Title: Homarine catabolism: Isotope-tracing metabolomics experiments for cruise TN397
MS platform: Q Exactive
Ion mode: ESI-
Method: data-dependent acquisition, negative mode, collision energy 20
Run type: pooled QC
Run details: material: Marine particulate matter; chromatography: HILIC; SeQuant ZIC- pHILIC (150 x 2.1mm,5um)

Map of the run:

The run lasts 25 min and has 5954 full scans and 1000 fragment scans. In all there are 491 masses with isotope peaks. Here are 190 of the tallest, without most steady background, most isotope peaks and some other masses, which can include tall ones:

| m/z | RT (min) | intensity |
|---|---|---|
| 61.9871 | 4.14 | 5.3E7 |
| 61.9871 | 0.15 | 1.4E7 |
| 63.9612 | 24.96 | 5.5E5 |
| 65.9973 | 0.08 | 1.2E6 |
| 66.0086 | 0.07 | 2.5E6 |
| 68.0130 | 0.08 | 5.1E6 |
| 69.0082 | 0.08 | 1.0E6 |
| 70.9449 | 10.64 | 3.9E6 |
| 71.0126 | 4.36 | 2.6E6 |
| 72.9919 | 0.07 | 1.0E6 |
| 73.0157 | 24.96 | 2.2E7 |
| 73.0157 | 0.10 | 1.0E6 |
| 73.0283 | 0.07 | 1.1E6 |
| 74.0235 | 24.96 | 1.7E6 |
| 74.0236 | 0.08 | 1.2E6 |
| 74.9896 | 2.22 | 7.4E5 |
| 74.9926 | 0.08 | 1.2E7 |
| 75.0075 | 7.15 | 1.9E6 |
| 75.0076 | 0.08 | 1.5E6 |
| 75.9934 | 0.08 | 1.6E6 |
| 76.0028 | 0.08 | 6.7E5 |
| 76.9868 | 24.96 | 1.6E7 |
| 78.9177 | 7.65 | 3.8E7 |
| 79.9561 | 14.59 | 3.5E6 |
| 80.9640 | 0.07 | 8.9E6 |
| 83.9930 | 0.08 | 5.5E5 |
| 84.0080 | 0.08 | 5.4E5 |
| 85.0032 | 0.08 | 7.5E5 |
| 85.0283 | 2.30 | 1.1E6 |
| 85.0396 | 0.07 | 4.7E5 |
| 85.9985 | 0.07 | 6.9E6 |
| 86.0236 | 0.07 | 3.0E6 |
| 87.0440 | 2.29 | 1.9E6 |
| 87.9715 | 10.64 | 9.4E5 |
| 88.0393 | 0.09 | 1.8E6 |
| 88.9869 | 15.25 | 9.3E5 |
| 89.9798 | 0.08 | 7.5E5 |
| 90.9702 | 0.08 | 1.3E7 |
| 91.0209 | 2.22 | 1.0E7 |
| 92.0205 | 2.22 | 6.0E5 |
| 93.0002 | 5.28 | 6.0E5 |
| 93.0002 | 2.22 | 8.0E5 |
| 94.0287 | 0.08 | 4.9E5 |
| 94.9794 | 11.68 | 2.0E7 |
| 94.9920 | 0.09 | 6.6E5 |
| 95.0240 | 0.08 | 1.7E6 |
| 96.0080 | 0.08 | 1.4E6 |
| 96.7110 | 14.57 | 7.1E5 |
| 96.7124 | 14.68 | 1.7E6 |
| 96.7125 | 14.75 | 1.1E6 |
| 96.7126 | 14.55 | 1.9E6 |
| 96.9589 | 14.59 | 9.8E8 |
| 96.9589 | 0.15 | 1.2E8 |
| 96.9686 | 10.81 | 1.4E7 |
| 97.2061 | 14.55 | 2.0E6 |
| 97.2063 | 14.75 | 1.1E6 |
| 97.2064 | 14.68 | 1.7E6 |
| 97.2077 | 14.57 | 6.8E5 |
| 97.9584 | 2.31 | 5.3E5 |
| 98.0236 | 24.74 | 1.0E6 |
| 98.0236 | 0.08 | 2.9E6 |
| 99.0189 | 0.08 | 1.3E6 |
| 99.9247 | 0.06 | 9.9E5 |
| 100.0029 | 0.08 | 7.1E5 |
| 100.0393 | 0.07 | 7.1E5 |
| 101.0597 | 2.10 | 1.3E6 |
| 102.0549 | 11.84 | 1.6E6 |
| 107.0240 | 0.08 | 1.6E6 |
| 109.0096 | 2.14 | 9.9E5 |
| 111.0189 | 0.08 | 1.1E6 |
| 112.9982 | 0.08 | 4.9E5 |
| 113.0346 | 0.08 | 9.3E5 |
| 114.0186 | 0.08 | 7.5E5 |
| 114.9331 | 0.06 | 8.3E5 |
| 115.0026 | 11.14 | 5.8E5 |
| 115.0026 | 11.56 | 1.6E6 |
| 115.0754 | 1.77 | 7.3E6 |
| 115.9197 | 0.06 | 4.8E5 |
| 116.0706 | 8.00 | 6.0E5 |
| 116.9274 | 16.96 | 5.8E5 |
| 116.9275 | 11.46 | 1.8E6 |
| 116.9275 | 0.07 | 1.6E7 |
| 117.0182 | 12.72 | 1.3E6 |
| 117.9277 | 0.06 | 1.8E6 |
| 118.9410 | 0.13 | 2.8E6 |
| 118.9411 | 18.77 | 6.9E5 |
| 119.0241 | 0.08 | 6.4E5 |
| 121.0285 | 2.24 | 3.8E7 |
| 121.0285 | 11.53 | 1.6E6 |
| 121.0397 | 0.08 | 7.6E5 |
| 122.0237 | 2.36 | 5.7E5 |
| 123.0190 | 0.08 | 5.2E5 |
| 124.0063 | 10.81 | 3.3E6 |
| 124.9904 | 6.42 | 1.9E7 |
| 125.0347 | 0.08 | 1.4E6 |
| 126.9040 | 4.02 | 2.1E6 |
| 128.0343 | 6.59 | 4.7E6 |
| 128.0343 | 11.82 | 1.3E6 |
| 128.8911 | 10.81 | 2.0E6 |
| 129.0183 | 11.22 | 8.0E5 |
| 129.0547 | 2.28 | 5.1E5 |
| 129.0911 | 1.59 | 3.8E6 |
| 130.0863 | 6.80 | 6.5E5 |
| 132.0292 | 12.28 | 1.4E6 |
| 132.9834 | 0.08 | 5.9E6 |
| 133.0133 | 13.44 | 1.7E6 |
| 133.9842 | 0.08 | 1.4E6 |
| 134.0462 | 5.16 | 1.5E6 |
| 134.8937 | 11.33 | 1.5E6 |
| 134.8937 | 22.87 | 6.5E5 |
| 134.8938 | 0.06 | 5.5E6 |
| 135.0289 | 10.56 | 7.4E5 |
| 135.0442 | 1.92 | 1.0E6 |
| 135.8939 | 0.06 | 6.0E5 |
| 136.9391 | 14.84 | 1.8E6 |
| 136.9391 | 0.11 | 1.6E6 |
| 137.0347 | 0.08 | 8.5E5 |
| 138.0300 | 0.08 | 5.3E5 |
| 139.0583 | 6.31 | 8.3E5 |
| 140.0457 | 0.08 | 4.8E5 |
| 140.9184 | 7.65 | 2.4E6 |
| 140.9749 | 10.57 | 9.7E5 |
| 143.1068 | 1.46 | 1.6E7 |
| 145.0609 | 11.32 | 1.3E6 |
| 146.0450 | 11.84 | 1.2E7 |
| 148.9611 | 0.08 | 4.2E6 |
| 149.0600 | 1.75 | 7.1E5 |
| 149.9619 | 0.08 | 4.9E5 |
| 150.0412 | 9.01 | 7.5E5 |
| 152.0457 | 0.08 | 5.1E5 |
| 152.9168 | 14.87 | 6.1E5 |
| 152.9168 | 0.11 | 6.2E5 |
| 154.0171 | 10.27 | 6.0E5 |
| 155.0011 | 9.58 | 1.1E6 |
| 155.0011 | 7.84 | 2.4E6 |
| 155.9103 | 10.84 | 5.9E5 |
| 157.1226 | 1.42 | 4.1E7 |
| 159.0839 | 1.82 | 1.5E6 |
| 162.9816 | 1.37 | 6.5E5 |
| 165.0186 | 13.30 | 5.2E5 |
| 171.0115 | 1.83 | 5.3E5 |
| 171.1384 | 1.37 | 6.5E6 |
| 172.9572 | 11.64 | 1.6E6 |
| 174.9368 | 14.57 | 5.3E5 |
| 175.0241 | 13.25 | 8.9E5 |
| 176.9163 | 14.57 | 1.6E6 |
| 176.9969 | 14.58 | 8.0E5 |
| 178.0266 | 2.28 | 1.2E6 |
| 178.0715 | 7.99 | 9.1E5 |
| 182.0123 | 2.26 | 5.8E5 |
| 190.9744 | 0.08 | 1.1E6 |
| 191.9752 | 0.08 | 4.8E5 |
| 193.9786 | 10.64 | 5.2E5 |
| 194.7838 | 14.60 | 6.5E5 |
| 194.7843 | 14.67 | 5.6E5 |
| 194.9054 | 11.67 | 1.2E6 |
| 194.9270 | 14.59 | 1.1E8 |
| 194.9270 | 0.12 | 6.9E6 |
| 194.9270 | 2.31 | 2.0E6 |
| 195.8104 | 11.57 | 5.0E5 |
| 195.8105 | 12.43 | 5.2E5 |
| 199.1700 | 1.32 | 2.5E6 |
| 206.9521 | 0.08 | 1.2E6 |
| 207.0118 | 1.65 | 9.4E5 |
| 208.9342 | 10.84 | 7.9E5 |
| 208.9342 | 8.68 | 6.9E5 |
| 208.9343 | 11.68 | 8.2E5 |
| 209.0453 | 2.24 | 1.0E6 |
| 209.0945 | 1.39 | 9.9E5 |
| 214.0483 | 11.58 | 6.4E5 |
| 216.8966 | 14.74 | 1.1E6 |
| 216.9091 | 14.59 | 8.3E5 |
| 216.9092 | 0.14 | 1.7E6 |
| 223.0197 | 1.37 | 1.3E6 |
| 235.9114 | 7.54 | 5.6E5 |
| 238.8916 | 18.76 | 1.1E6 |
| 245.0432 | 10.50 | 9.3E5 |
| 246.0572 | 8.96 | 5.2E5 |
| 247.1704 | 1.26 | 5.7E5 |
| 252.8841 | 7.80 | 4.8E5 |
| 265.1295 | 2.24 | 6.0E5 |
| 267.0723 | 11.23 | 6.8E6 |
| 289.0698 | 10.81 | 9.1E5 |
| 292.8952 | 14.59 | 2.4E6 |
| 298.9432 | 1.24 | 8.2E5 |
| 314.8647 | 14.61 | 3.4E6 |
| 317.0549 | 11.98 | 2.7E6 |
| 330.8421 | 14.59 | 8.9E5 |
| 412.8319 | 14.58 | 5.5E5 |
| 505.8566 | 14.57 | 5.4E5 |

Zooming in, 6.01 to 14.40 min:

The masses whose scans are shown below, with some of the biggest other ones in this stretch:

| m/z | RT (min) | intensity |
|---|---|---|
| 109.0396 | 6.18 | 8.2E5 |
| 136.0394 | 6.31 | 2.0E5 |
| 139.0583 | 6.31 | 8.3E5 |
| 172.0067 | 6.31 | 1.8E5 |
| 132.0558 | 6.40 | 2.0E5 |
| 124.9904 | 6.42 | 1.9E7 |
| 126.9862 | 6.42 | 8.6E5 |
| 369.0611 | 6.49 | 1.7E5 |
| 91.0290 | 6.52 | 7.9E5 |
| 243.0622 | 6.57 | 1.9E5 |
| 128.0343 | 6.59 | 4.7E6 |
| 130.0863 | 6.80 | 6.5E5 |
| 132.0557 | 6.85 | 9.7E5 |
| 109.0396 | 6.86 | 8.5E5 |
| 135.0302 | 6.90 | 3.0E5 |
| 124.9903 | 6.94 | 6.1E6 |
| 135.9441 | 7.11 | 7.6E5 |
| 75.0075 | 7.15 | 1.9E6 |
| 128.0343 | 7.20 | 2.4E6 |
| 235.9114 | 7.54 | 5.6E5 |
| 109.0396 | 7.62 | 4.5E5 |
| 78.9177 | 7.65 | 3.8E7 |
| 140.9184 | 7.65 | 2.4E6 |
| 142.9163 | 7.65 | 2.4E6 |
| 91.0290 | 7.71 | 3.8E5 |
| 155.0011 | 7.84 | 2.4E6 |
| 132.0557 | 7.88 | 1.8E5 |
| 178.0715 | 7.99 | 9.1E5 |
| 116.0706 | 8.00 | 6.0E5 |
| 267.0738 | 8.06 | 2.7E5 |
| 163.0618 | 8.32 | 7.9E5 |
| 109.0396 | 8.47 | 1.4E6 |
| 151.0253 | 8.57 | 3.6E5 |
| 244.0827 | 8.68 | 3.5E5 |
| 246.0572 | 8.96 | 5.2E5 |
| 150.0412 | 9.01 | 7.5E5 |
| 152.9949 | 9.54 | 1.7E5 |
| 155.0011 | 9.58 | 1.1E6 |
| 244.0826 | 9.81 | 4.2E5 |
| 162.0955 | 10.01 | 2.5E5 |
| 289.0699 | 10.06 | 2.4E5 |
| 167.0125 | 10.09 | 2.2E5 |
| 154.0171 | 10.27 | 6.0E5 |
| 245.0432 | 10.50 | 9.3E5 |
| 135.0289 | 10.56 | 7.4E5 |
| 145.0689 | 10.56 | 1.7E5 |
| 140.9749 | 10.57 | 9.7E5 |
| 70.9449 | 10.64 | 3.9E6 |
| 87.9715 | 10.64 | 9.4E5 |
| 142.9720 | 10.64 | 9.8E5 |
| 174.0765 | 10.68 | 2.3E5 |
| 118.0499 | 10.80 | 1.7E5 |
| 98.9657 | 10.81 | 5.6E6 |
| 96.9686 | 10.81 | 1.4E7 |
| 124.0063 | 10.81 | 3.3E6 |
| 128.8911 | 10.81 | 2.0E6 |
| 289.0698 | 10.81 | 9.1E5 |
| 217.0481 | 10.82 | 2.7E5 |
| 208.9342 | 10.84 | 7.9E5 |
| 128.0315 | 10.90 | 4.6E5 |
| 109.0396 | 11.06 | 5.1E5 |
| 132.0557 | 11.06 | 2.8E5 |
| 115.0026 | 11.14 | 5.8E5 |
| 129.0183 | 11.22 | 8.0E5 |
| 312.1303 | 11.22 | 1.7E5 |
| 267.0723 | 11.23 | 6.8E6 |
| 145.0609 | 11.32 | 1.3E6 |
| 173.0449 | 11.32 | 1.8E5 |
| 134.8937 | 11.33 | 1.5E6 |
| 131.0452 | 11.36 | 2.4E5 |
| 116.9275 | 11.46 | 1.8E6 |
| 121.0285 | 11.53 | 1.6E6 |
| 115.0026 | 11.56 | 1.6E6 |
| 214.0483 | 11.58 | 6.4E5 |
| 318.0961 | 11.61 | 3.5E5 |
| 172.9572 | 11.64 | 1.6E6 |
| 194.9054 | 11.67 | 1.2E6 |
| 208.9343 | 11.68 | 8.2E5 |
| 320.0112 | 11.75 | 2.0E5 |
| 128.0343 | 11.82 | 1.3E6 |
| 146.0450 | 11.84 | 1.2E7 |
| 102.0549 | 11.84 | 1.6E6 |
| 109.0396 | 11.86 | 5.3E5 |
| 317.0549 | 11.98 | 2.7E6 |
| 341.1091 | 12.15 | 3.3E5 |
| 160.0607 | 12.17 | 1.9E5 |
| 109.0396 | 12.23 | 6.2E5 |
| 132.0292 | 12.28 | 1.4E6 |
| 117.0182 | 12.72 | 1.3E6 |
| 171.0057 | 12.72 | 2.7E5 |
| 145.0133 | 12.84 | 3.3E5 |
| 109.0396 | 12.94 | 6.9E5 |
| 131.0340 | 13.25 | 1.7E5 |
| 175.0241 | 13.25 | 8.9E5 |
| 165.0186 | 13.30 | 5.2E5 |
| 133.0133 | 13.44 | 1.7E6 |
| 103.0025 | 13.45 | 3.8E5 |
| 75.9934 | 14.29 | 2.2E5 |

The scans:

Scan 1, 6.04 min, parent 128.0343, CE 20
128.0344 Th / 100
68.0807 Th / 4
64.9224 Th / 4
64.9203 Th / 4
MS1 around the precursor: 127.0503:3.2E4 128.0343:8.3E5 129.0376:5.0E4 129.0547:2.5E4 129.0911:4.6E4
Best ion formula, uncertain: C5H6NO3-.

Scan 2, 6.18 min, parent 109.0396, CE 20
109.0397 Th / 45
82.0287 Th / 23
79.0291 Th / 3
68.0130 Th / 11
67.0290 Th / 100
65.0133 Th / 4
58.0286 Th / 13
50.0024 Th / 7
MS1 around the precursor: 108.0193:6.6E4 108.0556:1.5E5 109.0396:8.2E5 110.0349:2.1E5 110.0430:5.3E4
Mass differences fit HCN to 82.0287, C2H2O to 67.0290. Best ion formula, uncertain: C5H5N2O-. The call may need more than this one scan.

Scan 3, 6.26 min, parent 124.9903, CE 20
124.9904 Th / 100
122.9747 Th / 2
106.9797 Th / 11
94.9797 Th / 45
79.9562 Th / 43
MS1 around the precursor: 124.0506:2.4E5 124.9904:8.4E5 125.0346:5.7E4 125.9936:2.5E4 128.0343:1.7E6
Likely inorganic or metal-containing ion.

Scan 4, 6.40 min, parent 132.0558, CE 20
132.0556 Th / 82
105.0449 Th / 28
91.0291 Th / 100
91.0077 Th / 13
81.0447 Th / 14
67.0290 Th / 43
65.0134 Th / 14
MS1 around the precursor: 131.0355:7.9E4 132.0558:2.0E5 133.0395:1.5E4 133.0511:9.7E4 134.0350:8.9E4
Mass differences fit HCN to 105.0449. Best ion formula, uncertain: C7H6N3-. The call may need more than this one scan.

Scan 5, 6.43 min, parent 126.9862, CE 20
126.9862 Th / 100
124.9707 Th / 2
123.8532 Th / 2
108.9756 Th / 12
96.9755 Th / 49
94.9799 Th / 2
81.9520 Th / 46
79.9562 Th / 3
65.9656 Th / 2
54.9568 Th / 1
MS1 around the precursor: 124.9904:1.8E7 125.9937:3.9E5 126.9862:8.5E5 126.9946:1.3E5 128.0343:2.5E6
Likely inorganic or metal-containing ion.

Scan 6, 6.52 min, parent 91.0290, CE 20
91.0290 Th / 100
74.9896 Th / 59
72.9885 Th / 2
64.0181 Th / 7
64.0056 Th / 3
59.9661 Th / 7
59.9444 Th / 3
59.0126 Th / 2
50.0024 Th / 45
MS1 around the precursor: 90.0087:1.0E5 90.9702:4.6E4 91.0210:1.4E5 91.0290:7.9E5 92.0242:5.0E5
Mass differences fit HCN to 64.0181. The ion is C5H3N2-. This scan alone may not settle the call.

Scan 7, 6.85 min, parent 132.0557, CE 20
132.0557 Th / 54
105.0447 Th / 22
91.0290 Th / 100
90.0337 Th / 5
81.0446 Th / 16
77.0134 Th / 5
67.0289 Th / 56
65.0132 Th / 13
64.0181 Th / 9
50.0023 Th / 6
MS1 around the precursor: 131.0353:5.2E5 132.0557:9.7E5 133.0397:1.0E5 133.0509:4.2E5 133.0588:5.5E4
Mass differences fit HCN to 105.0447. Best ion formula, uncertain: C7H6N3-. The call may need more than this one scan.

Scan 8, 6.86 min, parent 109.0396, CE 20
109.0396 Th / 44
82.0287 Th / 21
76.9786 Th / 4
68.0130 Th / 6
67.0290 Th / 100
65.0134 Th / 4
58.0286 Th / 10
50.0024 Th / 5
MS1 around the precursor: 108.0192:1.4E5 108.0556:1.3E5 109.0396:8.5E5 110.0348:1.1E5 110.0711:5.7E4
Mass differences fit HCN to 82.0287, C2H2O to 67.0290. Best ion formula, uncertain: C5H5N2O-. The call may need more than this one scan.

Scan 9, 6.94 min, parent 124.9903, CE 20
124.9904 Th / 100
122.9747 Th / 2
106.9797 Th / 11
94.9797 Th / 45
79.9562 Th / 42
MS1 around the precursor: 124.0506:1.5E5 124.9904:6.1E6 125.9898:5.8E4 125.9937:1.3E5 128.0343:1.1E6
Likely inorganic or metal-containing ion.

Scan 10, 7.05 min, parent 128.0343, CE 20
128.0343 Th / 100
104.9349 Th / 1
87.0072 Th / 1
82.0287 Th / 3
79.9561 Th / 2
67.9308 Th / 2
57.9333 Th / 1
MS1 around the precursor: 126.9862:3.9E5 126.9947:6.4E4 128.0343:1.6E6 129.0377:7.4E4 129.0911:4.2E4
Mass differences fit CH2O2 to 82.0287. Best ion formula, uncertain: C5H6NO3-.

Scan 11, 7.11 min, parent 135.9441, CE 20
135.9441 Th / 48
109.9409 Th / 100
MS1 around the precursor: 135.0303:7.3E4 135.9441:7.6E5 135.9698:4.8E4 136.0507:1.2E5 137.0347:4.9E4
Likely inorganic or metal-containing ion.

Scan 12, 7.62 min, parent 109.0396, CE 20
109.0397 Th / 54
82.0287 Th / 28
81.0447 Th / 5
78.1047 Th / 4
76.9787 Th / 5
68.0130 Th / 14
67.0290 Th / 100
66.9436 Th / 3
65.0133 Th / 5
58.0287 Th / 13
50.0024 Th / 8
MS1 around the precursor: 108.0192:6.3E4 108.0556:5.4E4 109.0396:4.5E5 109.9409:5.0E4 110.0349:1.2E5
Mass differences fit HCN to 82.0287, C2H2O to 67.0290. Best ion formula, uncertain: C5H5N2O-. The call may need more than this one scan.

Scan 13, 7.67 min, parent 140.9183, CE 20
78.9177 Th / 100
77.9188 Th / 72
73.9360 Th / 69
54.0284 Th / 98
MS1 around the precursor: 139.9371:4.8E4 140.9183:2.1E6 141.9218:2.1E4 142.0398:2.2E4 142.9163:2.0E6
Likely inorganic or metal-containing ion.

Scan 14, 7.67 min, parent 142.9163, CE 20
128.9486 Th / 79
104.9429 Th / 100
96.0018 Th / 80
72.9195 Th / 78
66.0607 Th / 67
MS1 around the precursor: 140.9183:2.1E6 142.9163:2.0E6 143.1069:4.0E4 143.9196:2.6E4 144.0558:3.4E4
Likely inorganic or metal-containing ion.

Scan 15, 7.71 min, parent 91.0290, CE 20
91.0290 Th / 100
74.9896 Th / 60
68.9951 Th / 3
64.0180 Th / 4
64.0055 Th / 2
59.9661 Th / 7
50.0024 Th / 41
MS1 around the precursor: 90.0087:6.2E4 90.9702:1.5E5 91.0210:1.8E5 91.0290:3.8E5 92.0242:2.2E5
Best ion formula, uncertain: C5H3N2-. Another ion of the same compound would help confirm this.

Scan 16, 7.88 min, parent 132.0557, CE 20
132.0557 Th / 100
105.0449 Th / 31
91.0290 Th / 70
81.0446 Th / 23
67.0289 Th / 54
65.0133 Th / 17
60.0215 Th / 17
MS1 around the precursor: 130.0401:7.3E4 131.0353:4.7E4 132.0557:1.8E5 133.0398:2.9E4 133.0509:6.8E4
Mass differences fit HCN to 105.0449. Best ion formula, uncertain: C7H6N3-. The call may need more than this one scan.

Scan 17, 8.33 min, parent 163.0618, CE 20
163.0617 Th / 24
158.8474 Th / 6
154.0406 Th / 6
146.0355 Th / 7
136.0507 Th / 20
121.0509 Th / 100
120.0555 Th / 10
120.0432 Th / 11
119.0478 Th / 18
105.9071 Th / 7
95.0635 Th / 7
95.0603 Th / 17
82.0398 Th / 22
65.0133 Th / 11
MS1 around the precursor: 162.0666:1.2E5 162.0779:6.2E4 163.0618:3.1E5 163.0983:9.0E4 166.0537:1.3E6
Mass differences fit HCN to 136.0507, C2H2O to 121.0509, HNCO to 120.0555. Best ion formula, uncertain: C7H7N4O-. The call may need more than this one scan.

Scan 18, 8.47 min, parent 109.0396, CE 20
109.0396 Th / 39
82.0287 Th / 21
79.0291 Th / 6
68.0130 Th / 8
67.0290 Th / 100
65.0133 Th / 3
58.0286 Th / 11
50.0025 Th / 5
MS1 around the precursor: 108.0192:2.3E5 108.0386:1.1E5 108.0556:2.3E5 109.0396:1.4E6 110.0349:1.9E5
Mass differences fit HCN to 82.0287, C2H2O to 67.0290. Best ion formula, uncertain: C5H5N2O-. The call may need more than this one scan.

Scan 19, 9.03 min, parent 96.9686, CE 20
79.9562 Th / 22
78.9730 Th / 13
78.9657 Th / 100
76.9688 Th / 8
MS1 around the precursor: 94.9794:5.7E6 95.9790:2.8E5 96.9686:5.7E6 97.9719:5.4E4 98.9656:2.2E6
Likely inorganic or metal-containing ion.

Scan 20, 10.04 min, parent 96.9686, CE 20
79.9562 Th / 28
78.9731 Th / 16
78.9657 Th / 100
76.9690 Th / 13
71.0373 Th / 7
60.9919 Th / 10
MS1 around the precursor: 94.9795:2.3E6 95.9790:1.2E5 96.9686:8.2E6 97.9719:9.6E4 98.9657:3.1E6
Likely inorganic or metal-containing ion.

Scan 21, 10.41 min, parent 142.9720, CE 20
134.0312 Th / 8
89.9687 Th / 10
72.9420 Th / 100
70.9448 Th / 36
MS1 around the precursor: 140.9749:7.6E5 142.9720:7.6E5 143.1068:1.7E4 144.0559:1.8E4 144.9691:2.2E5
Likely inorganic or metal-containing ion.

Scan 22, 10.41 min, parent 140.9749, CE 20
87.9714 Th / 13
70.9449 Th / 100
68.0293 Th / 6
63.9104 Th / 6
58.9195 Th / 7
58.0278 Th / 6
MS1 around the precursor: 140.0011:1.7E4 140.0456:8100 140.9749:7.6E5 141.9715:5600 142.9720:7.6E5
Likely inorganic or metal-containing ion.

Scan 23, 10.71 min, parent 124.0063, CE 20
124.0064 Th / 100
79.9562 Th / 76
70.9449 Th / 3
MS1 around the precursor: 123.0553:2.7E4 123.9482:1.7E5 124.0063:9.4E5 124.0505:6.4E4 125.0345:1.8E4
Likely inorganic or metal-containing ion.

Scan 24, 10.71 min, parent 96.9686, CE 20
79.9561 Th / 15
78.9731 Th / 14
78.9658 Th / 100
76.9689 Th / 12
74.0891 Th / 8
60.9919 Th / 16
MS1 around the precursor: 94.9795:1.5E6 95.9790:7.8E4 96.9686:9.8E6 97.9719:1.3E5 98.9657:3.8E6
Likely inorganic or metal-containing ion.

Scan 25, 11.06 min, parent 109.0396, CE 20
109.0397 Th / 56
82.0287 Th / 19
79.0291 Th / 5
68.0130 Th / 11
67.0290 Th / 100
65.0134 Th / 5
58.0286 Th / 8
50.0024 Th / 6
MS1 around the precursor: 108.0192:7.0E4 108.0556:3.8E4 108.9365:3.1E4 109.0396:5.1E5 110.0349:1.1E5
Mass differences fit HCN to 82.0287, C2H2O to 67.0290. Best ion formula, uncertain: C5H5N2O-. The call may need more than this one scan.

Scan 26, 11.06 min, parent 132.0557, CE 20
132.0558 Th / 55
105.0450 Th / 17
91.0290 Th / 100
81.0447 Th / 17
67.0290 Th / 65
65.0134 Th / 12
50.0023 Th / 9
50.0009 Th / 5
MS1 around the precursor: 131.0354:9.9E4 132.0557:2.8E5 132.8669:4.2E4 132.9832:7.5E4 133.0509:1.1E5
Mass differences fit HCN to 105.0450. Best ion formula, uncertain: C7H6N3-. The call may need more than this one scan.

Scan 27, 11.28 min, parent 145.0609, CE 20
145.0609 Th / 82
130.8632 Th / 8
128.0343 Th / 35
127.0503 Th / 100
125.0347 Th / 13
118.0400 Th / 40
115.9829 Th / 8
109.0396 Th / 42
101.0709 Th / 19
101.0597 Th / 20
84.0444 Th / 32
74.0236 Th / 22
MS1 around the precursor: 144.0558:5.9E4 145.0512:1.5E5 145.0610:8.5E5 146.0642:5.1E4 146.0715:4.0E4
Mass differences fit NH3 to 128.0343, H2O to 127.0503, 2 H2O to 109.0396, CO2 to 101.0709. C5H9N2O3-; most likely C5H10N2O3 as [M-H]-. No structure assigned.
Chance of each structure for C5H10N2O3 [M-H]-: Ala-gly, CC(N)C(=O)NCC(=O)O, p=0.13; something else, p=0.87

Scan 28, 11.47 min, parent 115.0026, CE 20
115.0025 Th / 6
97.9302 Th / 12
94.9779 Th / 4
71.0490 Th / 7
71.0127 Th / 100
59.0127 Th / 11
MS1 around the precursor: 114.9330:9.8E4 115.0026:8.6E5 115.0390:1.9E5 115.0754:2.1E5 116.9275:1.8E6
Mass differences fit CO2 to 71.0127. [M-H]- of C4H4O4; best candidate, uncertain: Fumaric acid, O=C(O)C=CC(=O)O.
Chance of each structure for C4H4O4 [M-H]-: Fumaric acid, O=C(O)C=CC(=O)O, p=0.66; something else, p=0.34

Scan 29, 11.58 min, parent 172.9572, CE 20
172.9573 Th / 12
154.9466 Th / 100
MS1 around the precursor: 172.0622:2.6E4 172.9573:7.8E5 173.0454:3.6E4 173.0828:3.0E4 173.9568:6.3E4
Likely inorganic or metal-containing ion. This scan alone may not settle the call.

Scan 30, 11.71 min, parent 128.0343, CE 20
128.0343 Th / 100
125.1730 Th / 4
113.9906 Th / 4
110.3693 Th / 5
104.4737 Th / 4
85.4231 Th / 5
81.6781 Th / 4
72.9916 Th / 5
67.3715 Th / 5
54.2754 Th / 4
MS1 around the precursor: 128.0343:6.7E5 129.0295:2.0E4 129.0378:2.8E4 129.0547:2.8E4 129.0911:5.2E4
The ion is C5H6NO3-. Another ion of the same compound would help confirm this.

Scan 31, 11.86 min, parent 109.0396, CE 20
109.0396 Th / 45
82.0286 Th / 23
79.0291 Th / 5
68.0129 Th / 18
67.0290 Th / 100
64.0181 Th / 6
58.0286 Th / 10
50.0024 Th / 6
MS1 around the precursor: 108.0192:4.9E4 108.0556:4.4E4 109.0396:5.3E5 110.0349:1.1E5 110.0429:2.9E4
Mass differences fit HCN to 82.0286, C2H2O to 67.0290. Best ion formula, uncertain: C5H5N2O-. The call may need more than this one scan.

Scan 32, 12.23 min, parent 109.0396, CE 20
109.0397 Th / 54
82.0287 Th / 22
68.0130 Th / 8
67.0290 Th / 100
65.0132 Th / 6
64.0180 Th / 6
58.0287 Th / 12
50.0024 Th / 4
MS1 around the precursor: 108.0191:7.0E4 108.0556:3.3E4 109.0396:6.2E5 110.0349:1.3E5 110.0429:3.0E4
Mass differences fit HCN to 82.0287, C2H2O to 67.0290. Best ion formula, uncertain: C5H5N2O-. The call may need more than this one scan.

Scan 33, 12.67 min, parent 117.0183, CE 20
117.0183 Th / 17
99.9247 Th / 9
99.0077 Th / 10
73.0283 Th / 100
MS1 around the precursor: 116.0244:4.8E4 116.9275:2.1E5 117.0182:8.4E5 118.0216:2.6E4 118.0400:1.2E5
Mass differences fit CO2 to 73.0283. Likely Succinic acid, O=C(O)CCC(=O)O (C4H6O4, [M-H]-).
Chance of each structure for C4H6O4 [M-H]-: Succinic acid, O=C(O)CCC(=O)O, p=0.74; something else, p=0.26

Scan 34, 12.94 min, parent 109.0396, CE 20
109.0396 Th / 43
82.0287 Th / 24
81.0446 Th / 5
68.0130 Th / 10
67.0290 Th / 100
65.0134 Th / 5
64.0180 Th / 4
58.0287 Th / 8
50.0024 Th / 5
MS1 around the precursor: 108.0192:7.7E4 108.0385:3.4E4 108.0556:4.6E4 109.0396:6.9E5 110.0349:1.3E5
Mass differences fit HCN to 82.0287, C2H2O to 67.0290. Best ion formula, uncertain: C5H5N2O-. The call may need more than this one scan.

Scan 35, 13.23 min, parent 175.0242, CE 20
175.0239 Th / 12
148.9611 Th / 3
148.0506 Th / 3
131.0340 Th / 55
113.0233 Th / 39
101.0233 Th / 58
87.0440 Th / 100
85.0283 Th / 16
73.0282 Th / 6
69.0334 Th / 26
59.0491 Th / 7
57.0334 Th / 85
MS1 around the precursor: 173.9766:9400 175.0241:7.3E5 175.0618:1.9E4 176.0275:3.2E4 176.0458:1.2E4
Mass differences fit CO2 to 131.0340, C2H2O3 to 101.0233. C6H7O6-; most likely C6H8O6 as [M-H]-. No structure assigned.

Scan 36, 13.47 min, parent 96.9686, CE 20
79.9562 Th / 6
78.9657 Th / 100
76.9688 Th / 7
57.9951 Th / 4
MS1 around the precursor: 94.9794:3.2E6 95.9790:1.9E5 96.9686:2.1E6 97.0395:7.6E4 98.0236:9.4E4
Likely inorganic or metal-containing ion.

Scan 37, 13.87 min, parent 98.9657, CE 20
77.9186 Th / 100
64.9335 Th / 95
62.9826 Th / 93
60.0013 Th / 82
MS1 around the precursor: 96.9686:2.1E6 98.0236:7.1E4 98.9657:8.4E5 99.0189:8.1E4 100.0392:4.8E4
Likely inorganic or metal-containing ion.

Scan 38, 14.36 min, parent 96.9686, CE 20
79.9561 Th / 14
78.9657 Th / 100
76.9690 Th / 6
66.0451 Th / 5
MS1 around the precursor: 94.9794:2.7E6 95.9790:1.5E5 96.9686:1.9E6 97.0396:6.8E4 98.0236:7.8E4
Likely inorganic or metal-containing ion.

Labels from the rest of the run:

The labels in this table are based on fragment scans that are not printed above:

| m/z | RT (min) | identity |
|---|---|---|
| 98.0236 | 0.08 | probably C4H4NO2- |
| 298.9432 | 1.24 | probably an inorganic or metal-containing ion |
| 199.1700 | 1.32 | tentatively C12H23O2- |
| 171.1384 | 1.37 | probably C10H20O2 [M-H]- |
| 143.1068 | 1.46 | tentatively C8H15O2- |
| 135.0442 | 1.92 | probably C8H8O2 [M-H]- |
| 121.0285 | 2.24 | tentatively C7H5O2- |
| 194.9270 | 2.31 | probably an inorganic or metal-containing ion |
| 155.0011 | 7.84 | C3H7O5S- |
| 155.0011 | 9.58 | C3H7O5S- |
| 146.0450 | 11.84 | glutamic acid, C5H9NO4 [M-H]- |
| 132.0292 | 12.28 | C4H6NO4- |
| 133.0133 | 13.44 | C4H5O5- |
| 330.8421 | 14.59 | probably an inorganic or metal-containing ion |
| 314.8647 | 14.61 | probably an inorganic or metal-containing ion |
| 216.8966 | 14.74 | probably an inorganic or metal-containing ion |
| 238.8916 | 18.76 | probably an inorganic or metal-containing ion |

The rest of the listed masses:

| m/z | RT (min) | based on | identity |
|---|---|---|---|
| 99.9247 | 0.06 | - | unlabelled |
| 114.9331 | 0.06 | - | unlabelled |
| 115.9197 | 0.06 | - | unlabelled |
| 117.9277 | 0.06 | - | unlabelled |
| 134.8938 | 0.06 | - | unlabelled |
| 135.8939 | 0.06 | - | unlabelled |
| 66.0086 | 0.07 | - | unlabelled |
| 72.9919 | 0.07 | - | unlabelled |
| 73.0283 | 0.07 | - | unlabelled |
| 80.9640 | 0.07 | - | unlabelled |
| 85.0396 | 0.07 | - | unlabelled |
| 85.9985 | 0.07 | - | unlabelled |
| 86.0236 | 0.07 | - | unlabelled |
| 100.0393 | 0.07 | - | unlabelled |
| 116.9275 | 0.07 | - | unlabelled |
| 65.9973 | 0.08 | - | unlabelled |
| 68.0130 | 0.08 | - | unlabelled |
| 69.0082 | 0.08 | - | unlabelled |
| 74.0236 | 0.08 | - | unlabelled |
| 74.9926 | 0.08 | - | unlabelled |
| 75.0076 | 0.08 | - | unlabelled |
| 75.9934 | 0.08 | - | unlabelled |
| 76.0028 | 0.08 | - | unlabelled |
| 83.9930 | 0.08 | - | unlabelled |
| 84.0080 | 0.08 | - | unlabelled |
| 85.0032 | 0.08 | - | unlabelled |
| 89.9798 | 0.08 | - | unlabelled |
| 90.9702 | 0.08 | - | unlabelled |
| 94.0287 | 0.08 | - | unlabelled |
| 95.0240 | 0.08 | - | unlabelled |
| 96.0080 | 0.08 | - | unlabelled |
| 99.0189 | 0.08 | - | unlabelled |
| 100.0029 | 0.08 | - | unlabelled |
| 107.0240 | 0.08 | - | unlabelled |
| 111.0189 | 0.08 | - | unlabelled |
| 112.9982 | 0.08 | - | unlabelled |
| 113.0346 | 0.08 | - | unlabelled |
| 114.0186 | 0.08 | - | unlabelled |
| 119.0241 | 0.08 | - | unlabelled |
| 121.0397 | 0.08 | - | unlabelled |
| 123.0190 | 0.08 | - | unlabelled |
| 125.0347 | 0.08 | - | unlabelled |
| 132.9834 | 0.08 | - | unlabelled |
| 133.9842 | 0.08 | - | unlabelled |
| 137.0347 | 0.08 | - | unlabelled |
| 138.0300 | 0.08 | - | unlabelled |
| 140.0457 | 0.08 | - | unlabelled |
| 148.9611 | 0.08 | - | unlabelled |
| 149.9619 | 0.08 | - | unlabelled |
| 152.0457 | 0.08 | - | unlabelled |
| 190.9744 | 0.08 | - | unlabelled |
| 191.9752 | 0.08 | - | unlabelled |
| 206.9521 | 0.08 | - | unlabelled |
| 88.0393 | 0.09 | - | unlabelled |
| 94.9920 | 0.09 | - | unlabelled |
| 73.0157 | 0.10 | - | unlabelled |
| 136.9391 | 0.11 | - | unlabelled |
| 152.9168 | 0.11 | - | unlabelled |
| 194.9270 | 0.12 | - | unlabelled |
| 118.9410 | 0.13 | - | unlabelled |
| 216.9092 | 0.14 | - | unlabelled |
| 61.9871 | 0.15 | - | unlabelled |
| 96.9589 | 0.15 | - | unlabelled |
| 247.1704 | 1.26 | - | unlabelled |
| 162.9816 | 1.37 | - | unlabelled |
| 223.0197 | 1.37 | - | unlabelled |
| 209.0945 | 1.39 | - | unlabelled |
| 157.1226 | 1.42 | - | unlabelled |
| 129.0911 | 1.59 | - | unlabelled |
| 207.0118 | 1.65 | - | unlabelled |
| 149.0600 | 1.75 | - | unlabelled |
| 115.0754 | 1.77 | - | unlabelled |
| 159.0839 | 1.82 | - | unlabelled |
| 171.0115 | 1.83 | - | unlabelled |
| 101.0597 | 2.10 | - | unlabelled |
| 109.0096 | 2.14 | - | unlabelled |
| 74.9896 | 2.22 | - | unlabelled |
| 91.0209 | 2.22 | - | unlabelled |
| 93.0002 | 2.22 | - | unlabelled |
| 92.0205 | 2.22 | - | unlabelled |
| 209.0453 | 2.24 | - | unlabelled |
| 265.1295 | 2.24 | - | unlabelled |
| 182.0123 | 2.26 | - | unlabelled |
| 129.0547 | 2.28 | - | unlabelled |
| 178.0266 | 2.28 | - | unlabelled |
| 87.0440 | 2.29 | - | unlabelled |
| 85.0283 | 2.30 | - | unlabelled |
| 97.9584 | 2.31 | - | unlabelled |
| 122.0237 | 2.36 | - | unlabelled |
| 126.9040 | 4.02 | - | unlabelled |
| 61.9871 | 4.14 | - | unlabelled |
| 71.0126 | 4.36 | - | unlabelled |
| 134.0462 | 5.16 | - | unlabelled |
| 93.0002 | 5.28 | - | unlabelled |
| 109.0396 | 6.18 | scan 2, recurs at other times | tentatively C5H5N2O- (perhaps background, or a peak's tail) |
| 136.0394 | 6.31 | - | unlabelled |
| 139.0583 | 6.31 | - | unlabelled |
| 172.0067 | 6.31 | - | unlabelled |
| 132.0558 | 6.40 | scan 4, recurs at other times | tentatively C7H6N3- (perhaps background, or a peak's tail) |
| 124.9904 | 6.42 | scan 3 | probably an inorganic or metal-containing ion |
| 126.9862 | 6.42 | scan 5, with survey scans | probably an isotope peak of 124.9904 |
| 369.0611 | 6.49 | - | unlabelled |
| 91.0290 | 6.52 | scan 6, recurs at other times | probably C5H3N2- (perhaps background, or a peak's tail) |
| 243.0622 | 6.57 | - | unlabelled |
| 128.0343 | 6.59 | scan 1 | tentatively C5H6NO3- |
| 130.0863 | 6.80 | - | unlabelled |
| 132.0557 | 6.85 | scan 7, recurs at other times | tentatively C7H6N3- (perhaps background, or a peak's tail) |
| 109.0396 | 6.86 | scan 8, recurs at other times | tentatively C5H5N2O- (perhaps background, or a peak's tail) |
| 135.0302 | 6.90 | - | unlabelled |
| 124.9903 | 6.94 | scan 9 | probably an inorganic or metal-containing ion |
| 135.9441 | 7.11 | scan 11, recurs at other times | probably an inorganic or metal-containing ion (perhaps background, or a peak's tail) |
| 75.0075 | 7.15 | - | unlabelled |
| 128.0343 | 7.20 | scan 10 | tentatively C5H6NO3- |
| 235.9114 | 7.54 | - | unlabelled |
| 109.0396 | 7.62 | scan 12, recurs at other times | tentatively C5H5N2O- (perhaps background, or a peak's tail) |
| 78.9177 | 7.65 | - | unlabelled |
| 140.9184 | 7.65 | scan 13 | probably an inorganic or metal-containing ion |
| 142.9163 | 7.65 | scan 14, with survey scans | probably an isotope peak of 140.9184 |
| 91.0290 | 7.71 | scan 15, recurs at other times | tentatively C5H3N2- (perhaps background, or a peak's tail) |
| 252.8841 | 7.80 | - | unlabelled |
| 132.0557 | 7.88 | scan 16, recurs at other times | tentatively C7H6N3- (perhaps background, or a peak's tail) |
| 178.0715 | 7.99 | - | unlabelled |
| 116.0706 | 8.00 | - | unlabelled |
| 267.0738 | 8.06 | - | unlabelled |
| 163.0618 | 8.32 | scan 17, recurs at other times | tentatively C7H7N4O- (perhaps background, or a peak's tail) |
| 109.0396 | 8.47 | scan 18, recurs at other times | tentatively C5H5N2O- (perhaps background, or a peak's tail) |
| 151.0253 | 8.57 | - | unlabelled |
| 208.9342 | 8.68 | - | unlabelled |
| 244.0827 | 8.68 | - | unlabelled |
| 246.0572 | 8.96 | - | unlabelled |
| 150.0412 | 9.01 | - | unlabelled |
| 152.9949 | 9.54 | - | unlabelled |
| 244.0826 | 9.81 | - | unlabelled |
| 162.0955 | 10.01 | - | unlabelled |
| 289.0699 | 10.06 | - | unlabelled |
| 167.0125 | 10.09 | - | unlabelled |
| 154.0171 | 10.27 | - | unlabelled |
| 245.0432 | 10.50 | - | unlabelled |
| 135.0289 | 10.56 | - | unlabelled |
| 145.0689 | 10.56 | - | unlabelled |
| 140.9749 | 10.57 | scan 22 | probably an inorganic or metal-containing ion |
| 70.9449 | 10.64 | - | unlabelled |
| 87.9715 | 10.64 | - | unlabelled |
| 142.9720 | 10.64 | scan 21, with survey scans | probably an isotope peak of 140.9749 |
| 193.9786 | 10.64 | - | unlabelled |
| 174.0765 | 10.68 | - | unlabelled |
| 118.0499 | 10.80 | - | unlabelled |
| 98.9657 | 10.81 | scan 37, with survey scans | probably an isotope peak of 96.9686 |
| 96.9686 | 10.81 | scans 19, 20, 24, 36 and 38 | probably an inorganic or metal-containing ion |
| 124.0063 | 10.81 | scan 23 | probably an inorganic or metal-containing ion |
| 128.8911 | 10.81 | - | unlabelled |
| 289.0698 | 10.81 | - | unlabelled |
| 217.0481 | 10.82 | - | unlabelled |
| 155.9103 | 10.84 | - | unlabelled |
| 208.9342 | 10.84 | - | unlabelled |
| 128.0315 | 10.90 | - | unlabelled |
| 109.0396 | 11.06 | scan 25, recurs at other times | tentatively C5H5N2O- (perhaps background, or a peak's tail) |
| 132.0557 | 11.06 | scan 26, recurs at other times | tentatively C7H6N3- (perhaps background, or a peak's tail) |
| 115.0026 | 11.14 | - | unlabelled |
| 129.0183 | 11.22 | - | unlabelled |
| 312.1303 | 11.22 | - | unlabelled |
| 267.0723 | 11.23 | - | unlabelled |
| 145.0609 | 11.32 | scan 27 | probably C5H10N2O3 [M-H]- |
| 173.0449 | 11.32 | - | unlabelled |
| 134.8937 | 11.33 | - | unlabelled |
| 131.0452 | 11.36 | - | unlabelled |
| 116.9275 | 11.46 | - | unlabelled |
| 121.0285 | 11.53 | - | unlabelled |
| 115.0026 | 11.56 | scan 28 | tentatively Fumaric acid, C4H4O4 [M-H]- |
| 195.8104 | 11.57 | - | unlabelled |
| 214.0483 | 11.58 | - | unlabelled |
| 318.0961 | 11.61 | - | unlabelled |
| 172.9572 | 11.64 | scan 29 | probably an inorganic or metal-containing ion |
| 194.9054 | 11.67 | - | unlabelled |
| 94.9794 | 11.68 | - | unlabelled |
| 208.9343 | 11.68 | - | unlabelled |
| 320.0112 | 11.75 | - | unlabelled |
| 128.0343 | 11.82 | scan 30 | probably C5H6NO3- |
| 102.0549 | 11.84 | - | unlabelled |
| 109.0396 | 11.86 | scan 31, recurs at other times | tentatively C5H5N2O- (perhaps background, or a peak's tail) |
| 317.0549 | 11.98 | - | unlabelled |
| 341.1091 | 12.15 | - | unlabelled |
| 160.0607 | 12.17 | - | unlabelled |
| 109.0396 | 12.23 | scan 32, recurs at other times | tentatively C5H5N2O- (perhaps background, or a peak's tail) |
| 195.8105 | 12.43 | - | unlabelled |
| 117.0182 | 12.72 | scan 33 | likely Succinic acid, C4H6O4 [M-H]- |
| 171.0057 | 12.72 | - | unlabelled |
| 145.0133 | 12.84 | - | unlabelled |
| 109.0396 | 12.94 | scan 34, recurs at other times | tentatively C5H5N2O- (perhaps background, or a peak's tail) |
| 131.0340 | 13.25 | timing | probably an in-source fragment of the molecule that gives 175.0241 (C6H8O6) |
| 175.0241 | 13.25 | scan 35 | probably C6H8O6 [M-H]- |
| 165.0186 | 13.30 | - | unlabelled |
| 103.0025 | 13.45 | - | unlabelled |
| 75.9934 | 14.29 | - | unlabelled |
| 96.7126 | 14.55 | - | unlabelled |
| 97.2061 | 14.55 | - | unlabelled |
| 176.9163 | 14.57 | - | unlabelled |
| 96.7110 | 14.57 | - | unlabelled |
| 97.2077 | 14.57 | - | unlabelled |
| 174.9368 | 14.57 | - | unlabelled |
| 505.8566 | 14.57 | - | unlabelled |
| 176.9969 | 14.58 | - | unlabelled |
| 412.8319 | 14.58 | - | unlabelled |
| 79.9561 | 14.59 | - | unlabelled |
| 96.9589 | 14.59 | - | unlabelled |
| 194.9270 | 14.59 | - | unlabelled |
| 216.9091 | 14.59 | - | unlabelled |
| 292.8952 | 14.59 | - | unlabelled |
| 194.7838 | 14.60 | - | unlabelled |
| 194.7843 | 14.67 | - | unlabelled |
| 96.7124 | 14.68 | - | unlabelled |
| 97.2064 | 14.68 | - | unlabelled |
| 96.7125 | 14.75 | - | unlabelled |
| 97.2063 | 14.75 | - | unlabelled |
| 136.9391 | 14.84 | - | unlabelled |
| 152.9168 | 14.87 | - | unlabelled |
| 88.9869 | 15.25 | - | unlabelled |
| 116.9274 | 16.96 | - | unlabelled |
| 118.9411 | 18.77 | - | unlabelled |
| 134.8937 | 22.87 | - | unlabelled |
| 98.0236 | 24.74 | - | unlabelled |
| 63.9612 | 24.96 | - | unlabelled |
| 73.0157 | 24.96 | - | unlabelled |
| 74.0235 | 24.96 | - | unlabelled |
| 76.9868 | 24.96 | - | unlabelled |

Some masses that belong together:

- At 13.25 min, 2 masses probably come from one molecule, C6H8O6: 175.0241 [M-H]- and 131.0340 fragment.